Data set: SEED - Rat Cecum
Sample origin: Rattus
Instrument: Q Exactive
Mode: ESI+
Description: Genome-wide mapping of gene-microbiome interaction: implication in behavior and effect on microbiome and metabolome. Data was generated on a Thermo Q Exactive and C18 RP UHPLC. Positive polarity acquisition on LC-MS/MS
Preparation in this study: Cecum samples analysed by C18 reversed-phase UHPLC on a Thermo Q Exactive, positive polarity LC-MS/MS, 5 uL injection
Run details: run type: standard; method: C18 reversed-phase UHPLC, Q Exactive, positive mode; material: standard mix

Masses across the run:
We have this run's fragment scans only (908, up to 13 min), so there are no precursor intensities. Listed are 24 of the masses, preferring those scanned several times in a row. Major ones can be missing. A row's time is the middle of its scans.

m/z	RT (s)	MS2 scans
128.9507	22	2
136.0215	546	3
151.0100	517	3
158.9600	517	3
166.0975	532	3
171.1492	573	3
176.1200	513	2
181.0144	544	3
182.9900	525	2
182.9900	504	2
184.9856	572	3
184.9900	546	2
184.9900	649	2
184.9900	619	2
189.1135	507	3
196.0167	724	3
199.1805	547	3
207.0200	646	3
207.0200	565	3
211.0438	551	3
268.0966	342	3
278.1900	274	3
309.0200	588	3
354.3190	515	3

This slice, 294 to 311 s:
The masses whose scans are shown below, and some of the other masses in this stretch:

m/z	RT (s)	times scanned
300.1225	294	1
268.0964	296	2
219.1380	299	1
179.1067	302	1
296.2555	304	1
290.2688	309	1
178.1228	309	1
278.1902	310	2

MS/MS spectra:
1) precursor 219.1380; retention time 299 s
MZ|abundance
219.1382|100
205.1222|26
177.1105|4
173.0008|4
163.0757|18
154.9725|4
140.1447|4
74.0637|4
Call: The ion is C14H19O2+. (p = 0.99).
Assigned peaks:
163.0757: C10H11O2+ loss of C4H8
205.1222: C13H17O2+ loss of CH2
219.1382: precursor

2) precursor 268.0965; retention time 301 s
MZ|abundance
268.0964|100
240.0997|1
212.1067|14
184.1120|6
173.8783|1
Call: The ion is C16H14NO3+. (p = 1.00). Likely class: Coumarins and derivatives.
Assigned peaks:
184.1120: C13H14N+ loss of C3O3
212.1067: C14H14NO+ loss of C2O2
268.0964: precursor

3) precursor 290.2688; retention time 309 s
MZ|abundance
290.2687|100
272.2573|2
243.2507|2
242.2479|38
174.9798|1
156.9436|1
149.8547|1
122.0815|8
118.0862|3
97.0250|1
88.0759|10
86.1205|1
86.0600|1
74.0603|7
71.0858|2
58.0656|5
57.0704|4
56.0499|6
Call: Likely formula C16H35NO3 ([M+H]+, ion C16H36NO3+). (p = 0.90). Likely class: Organonitrogen compounds.
Candidates for C16H35NO3 [M+H]+, with the chance of each:
N,N-bis(2-hydroxyethyl)dodecan-1-amine oxide, CCCCCCCCCCCC[N+]([O-])(CCO)CCO 0.49
other 0.51
Assigned peaks:
56.0499: C3H6N+
57.0704: C4H9+
58.0656: C3H8N+
71.0858: C5H11+
74.0603: C3H8NO+
88.0759: C4H10NO+
118.0862: C5H12NO2+
122.0815: C4H12NO3+
242.2479: C15H32NO+ loss of CH4O2
272.2573: C16H34NO2+ loss of H2O
290.2687: precursor

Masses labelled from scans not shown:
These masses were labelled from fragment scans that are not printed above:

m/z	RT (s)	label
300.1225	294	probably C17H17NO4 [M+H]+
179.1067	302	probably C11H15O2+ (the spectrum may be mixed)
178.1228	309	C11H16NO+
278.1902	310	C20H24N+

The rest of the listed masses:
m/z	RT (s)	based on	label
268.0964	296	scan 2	C16H14NO3+
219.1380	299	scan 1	C14H19O2+
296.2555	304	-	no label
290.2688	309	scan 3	probably C16H35NO3 [M+H]+